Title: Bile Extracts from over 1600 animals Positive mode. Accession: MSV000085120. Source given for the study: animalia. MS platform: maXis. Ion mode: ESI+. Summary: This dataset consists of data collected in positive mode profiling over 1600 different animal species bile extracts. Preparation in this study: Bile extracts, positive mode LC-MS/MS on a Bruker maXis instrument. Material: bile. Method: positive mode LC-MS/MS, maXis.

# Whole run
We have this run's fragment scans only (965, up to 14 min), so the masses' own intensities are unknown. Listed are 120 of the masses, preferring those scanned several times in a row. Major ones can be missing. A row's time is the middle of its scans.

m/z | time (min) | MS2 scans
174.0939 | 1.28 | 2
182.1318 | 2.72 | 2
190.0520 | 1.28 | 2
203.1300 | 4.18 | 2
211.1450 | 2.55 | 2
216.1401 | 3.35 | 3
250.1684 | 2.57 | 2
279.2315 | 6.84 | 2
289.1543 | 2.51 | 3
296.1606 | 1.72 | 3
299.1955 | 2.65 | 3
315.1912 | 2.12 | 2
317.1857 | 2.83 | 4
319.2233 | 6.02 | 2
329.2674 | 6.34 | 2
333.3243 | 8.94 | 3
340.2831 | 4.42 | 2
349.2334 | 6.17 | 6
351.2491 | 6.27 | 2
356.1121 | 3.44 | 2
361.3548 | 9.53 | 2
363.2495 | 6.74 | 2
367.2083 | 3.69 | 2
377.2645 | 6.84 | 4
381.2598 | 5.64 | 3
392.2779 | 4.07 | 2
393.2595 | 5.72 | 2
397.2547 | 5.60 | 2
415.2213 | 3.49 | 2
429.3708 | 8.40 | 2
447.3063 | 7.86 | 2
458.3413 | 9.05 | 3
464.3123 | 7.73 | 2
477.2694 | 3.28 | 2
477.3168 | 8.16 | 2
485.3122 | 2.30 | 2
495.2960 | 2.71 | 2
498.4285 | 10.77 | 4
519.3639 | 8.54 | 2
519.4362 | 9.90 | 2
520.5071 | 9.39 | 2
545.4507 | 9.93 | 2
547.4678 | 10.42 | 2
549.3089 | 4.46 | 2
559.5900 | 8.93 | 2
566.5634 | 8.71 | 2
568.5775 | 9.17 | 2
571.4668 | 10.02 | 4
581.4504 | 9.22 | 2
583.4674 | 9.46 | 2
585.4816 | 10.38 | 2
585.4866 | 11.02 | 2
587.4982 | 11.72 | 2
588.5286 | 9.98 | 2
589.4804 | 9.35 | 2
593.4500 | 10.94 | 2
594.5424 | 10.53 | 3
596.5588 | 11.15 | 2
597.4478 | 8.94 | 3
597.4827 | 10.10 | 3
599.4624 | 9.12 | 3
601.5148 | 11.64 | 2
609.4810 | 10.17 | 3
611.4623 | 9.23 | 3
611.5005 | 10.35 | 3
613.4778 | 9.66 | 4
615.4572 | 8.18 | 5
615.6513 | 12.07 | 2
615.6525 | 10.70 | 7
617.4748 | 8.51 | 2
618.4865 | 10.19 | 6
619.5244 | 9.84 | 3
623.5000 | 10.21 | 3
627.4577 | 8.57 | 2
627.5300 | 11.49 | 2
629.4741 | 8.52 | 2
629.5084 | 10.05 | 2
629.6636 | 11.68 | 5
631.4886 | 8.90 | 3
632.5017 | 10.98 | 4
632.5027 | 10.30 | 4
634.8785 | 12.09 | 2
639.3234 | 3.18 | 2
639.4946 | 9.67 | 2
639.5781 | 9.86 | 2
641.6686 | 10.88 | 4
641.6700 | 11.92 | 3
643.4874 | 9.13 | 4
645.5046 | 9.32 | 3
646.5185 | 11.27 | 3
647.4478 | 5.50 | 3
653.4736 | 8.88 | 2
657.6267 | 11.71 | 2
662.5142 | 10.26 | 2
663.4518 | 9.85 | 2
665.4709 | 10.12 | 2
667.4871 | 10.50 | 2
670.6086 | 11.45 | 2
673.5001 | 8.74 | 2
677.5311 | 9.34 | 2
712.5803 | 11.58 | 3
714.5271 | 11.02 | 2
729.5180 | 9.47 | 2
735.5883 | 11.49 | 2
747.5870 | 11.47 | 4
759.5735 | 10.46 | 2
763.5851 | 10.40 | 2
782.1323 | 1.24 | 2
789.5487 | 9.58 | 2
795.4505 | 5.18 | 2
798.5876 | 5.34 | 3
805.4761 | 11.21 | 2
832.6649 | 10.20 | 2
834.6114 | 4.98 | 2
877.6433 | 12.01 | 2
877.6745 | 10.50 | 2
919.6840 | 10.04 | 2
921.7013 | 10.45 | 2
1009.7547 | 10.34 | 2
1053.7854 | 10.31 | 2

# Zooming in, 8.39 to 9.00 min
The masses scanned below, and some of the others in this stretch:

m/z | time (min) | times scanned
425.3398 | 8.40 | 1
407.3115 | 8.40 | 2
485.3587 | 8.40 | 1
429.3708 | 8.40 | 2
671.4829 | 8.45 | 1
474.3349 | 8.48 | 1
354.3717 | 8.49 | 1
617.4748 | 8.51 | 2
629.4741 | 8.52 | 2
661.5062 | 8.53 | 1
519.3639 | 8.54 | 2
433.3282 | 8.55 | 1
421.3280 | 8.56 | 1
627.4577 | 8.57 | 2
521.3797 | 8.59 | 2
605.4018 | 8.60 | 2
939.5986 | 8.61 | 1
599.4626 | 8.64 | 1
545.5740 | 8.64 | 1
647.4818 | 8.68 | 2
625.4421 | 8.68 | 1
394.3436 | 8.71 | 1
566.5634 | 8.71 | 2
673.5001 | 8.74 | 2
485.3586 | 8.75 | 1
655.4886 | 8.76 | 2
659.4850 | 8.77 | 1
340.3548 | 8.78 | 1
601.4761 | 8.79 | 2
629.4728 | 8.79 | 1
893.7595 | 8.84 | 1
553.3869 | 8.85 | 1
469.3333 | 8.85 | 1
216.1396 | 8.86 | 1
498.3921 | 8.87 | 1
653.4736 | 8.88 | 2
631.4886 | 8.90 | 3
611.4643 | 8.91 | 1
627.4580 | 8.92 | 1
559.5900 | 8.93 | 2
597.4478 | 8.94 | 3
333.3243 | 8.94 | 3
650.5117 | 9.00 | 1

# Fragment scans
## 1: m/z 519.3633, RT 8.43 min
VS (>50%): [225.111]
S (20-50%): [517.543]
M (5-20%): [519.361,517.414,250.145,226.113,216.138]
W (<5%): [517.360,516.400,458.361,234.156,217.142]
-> Tentative composition C29H52NaO6+. Another ion of the same compound would help confirm this. Estimated probability 0.64.

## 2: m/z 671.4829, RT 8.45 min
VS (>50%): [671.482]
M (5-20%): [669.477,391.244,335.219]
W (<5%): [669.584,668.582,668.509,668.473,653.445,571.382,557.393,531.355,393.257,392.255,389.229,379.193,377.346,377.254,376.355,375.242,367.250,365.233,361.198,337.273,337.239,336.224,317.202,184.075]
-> Tentative composition C39H68NaO7+. This spectrum alone may not be enough to confirm it. Estimated probability 0.61.
Fragment ions: 671.482: C39H68NaO7+ precursor | 393.257: C21H38NaO5+ | 377.254: C19H37O7+ | 367.250: C21H35O5+ | 365.233: C21H33O5+ | 337.239: C20H33O4+

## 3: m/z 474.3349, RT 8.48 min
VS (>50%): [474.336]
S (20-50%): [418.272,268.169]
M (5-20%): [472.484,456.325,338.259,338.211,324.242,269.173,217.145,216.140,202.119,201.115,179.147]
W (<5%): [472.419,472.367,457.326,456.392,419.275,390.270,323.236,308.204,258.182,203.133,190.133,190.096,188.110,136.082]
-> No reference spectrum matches. No confident formula. Losses from the precursor: H2O to 456.325, C4H8 to 418.272.

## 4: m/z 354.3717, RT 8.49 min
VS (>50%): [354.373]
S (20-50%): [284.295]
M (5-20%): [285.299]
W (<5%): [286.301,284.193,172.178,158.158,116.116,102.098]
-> Tentatively amylamine-C18:0, CCCCCCCCCCCCCCCCCC(=O)NCCCCC or a related isomer (C23H47NO, [M+H]+). A better scan would help confirm this. Estimated probability 0.68.
Possible structures for C23H47NO [M+H]+ (probability): amylamine-C18:0, CCCCCCCCCCCCCCCCCC(=O)NCCCCC 6% | N-dodecylundecanamide, CCCCCCCCCCCCNC(=O)CCCCCCCCCC 3% | N-(3-methylbutyl)octadecanamide, CCCCCCCCCCCCCCCCCC(=O)NCCC(C)C 3% | something else 88%
Fragment ions: 354.373: C23H48NO+ precursor | 284.295: C18H38NO+ (C5H10 lost)

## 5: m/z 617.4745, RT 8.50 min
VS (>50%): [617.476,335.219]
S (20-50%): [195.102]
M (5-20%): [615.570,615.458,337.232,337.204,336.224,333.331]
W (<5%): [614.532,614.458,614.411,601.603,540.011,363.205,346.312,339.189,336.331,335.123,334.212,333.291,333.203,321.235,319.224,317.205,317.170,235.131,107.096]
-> C36H66NaO6+; most likely C36H66O6 as [M+Na]+. No structure assigned. Estimated probability 0.83. Class: Fatty Acyls. A better scan would help confirm this.
Fragment ions: 617.476: C36H66NaO6+ precursor | 337.232: C18H34NaO4+ | 317.205: C18H30NaO3+ | 317.170: C17H26NaO4+ | 195.102: C11H15O3+

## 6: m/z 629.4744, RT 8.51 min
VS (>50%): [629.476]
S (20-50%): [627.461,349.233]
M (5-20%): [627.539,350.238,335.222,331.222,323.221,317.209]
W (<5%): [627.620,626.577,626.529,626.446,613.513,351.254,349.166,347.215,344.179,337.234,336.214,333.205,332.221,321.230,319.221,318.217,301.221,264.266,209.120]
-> Tentative composition C37H66NaO6+. Another ion of the same compound would help confirm this. Estimated probability 0.52.
Fragment ions: 629.476: C37H66NaO6+ precursor | 351.254: C21H35O4+ | 335.222: C20H31O4+ | 331.222: C19H32NaO3+ | 319.221: C18H32NaO3+

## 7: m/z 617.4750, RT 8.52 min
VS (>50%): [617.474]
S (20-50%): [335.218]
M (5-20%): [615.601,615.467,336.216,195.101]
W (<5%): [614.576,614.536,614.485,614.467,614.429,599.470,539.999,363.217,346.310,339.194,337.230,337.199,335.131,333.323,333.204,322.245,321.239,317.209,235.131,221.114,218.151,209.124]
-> C36H66NaO6+; most likely C36H66O6 as [M+Na]+. No structure assigned. Estimated probability 0.83. Class: Fatty Acyls. A better scan would help confirm this.
Fragment ions: 617.474: C36H66NaO6+ precursor | 221.114: C11H18NaO3+ | 195.101: C11H15O3+

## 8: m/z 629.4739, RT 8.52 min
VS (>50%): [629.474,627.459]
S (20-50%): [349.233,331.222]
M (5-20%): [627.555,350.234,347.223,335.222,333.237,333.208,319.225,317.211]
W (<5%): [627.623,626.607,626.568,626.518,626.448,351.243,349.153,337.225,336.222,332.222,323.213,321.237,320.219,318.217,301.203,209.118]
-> Tentative composition C37H66NaO6+. Another ion of the same compound would help confirm this. Estimated probability 0.63.
Fragment ions: 629.474: C37H66NaO6+ precursor | 349.233: C19H34NaO4+ | 347.223: C21H31O4+ | 333.237: C19H34NaO3+ | 333.208: C20H29O4+ | 331.222: C19H32NaO3+ | 301.203: C16H29O5+ | 209.118: C12H17O3+

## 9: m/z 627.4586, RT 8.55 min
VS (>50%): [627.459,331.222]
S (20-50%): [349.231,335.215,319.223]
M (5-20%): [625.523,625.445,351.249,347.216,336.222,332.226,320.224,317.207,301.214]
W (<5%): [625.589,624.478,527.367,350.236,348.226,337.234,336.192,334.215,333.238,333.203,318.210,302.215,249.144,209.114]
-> Tentative composition C39H63O6+. A better scan would help confirm this.

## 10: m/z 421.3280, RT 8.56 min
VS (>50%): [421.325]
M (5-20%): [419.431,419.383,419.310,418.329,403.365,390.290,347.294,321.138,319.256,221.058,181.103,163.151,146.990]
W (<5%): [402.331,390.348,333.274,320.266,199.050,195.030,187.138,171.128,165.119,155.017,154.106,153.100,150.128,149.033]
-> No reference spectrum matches. No confident formula. Small ions: 150.128 C10H16N+.

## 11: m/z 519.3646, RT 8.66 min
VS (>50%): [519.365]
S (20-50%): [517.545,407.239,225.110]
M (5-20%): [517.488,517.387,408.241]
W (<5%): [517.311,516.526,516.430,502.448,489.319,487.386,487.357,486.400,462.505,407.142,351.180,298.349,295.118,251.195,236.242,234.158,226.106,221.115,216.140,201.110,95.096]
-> Tentative composition C29H52NaO6+. A better scan would help confirm this.

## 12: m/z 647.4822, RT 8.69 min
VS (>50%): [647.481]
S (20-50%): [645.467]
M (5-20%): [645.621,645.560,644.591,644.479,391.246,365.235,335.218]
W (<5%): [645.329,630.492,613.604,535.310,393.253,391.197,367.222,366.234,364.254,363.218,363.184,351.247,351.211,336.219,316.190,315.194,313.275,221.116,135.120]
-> Tentative composition C37H68NaO7+. A better scan would help confirm this.

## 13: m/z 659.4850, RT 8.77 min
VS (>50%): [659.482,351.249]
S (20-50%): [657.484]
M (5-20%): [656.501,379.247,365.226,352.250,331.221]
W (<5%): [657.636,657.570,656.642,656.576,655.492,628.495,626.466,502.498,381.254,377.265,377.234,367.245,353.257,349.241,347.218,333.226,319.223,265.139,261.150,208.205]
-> Tentative composition C40H67O7+. Another ion of the same compound would help confirm this. Some main peaks are unassigned, so the spectrum may be mixed.

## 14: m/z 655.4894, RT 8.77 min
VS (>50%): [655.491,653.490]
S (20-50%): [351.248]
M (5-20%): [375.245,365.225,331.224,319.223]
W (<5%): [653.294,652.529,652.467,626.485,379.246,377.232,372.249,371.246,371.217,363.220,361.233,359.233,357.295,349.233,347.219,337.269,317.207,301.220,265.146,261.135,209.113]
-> Tentative composition C39H68NaO6+. A better scan would help confirm this.

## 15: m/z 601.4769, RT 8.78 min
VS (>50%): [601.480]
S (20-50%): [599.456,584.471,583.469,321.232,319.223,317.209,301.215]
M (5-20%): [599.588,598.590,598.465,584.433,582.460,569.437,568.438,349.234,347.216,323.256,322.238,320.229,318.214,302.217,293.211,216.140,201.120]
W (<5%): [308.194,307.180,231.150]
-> C36H66NaO5+; most likely C36H66O5 as [M+Na]+. No structure assigned. A better scan would help confirm this. Estimated probability 0.80.
Possible structures for C36H66O5 [M+Na]+ (probability): CCCCCCC(O)CC=CCCCCCCCC(=O)OC(=O)CCCCCCCC=CCC(O)CCCCCC 16% | CCCCCCC(O)CC=CCCCCCCCC(=O)OC(CC=CCCCCCCCC(=O)O)CCCCCC 8% | CCCCCCC(CC=CCCCCCCCC(=O)O)OC(CC=CCCCCCCCC(=O)O)CCCCCC 4% | CCCCCC=CCC(CCCCCCCCC(=O)O)OC(CC=CCCCCC)CCCCCCCCC(=O)O 4% | 10-[(Z)-10-hydroxyoctadec-12-enoyl]oxyoctadec-12-enoic acid, CCCCCC=CCC(O)CCCCCCCCC(=O)OC(CC=CCCCCC)CCCCCCCCC(=O)O 4% | something else 64%
Fragment ions: 601.480: C36H66NaO5+ precursor | 583.469: C36H64NaO4+ (H2O lost) | 347.216: C19H32NaO4+ | 293.211: C18H29O3+

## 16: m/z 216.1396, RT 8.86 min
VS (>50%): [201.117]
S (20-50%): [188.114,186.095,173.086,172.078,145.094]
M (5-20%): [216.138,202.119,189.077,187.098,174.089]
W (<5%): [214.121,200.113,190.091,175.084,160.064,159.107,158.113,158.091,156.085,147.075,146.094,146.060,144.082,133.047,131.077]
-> Tentative composition C14H18NO+. A better scan would help confirm this. Some main peaks are unassigned, so the spectrum may be mixed.

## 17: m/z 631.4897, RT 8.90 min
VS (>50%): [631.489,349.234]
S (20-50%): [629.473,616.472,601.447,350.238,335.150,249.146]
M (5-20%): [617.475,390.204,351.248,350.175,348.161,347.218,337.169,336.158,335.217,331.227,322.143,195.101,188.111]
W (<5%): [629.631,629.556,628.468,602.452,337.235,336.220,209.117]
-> C37H68NaO6+; most likely C37H68O6 as [M+Na]+. No structure assigned. Estimated probability 0.86. Class: Glycerolipids. A better scan would help confirm this.
Fragment ions: 631.489: C37H68NaO6+ precursor | 601.447: C35H62NaO6+ (C2H6 lost) | 351.248: C19H36NaO4+ | 335.217: C18H32NaO4+ | 195.101: C11H15O3+

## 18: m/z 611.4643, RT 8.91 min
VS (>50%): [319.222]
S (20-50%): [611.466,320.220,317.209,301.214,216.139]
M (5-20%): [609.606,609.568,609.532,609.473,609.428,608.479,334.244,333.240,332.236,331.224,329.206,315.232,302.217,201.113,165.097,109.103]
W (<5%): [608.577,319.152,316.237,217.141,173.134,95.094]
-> C37H64NaO5+; most likely C37H64O5 as [M+Na]+. No structure assigned. A better scan would help confirm this. Estimated probability 0.78.
Fragment ions: 611.466: C37H64NaO5+ precursor | 329.206: C19H30NaO3+ | 319.222: C18H32NaO3+ | 315.232: C21H31O2+ | 201.113: C10H17O4+ | 109.103: C8H13+

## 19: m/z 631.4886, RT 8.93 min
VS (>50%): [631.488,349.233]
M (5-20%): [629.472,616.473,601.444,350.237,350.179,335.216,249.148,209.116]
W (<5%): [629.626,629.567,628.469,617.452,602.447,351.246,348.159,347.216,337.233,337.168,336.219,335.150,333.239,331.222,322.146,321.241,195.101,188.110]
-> C37H68NaO6+; most likely C37H68O6 as [M+Na]+. No structure assigned. Estimated probability 0.89. Class: Glycerolipids. A better scan would help confirm this.
Fragment ions: 631.488: C37H68NaO6+ precursor | 601.444: C35H62NaO6+ (C2H6 lost) | 349.233: C19H34NaO4+ | 347.216: C19H32NaO4+ | 335.216: C18H32NaO4+ | 331.222: C19H32NaO3+

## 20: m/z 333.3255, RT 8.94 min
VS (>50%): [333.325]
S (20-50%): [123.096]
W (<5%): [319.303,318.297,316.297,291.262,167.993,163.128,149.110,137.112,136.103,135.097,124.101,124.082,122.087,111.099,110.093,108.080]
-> The ion is C22H41N2+. A better scan would help confirm this.

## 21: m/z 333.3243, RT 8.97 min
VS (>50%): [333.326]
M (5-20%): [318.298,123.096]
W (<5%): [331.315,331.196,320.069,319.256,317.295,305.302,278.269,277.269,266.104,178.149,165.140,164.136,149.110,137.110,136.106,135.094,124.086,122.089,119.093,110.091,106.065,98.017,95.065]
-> The ion is C22H41N2+. A better scan would help confirm this.

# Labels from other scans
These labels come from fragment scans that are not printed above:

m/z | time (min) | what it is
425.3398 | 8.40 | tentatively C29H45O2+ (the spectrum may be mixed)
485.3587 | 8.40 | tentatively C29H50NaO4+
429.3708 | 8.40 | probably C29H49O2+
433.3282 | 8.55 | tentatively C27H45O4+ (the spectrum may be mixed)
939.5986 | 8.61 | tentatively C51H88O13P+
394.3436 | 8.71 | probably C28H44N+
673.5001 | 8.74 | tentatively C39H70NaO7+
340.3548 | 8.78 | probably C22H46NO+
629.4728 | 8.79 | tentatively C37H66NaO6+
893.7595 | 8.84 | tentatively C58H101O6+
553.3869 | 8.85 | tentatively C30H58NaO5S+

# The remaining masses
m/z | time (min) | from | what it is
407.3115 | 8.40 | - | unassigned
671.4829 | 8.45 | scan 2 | tentatively C39H68NaO7+
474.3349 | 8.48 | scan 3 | unassigned
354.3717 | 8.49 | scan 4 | tentatively amylamine-C18:0 or an isomer, C23H47NO [M+H]+
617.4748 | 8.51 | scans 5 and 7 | probably C36H66O6 [M+Na]+
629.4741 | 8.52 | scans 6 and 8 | tentatively C37H66NaO6+
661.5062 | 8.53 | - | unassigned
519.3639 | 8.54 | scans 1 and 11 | tentatively C29H52NaO6+
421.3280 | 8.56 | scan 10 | unassigned
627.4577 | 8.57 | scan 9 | tentatively C39H63O6+
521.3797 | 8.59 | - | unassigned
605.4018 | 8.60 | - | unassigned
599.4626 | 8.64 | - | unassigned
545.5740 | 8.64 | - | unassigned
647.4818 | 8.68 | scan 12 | tentatively C37H68NaO7+
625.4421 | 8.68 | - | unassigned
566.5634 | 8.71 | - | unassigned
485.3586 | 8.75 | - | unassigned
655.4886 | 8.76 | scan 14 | tentatively C39H68NaO6+
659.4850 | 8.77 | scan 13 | tentatively C40H67O7+ (the spectrum may be mixed)
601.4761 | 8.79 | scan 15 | probably C36H66O5 [M+Na]+
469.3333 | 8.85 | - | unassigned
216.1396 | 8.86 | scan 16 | tentatively C14H18NO+ (the spectrum may be mixed)
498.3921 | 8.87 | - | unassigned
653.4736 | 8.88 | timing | probably [M+2Na-H]+ of the molecule that gives 631.4886 (C37H68O6)
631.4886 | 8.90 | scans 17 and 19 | probably C37H68O6 [M+Na]+
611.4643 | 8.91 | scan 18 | probably C37H64O5 [M+Na]+
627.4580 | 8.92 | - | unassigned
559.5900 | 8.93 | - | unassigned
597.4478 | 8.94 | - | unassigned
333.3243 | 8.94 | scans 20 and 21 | probably C22H41N2+
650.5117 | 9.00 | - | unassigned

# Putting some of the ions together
- At 8.90 min, 2 masses probably come from one molecule, C37H68O6: 631.4886 [M+Na]+ and 653.4736 [M+2Na-H]+.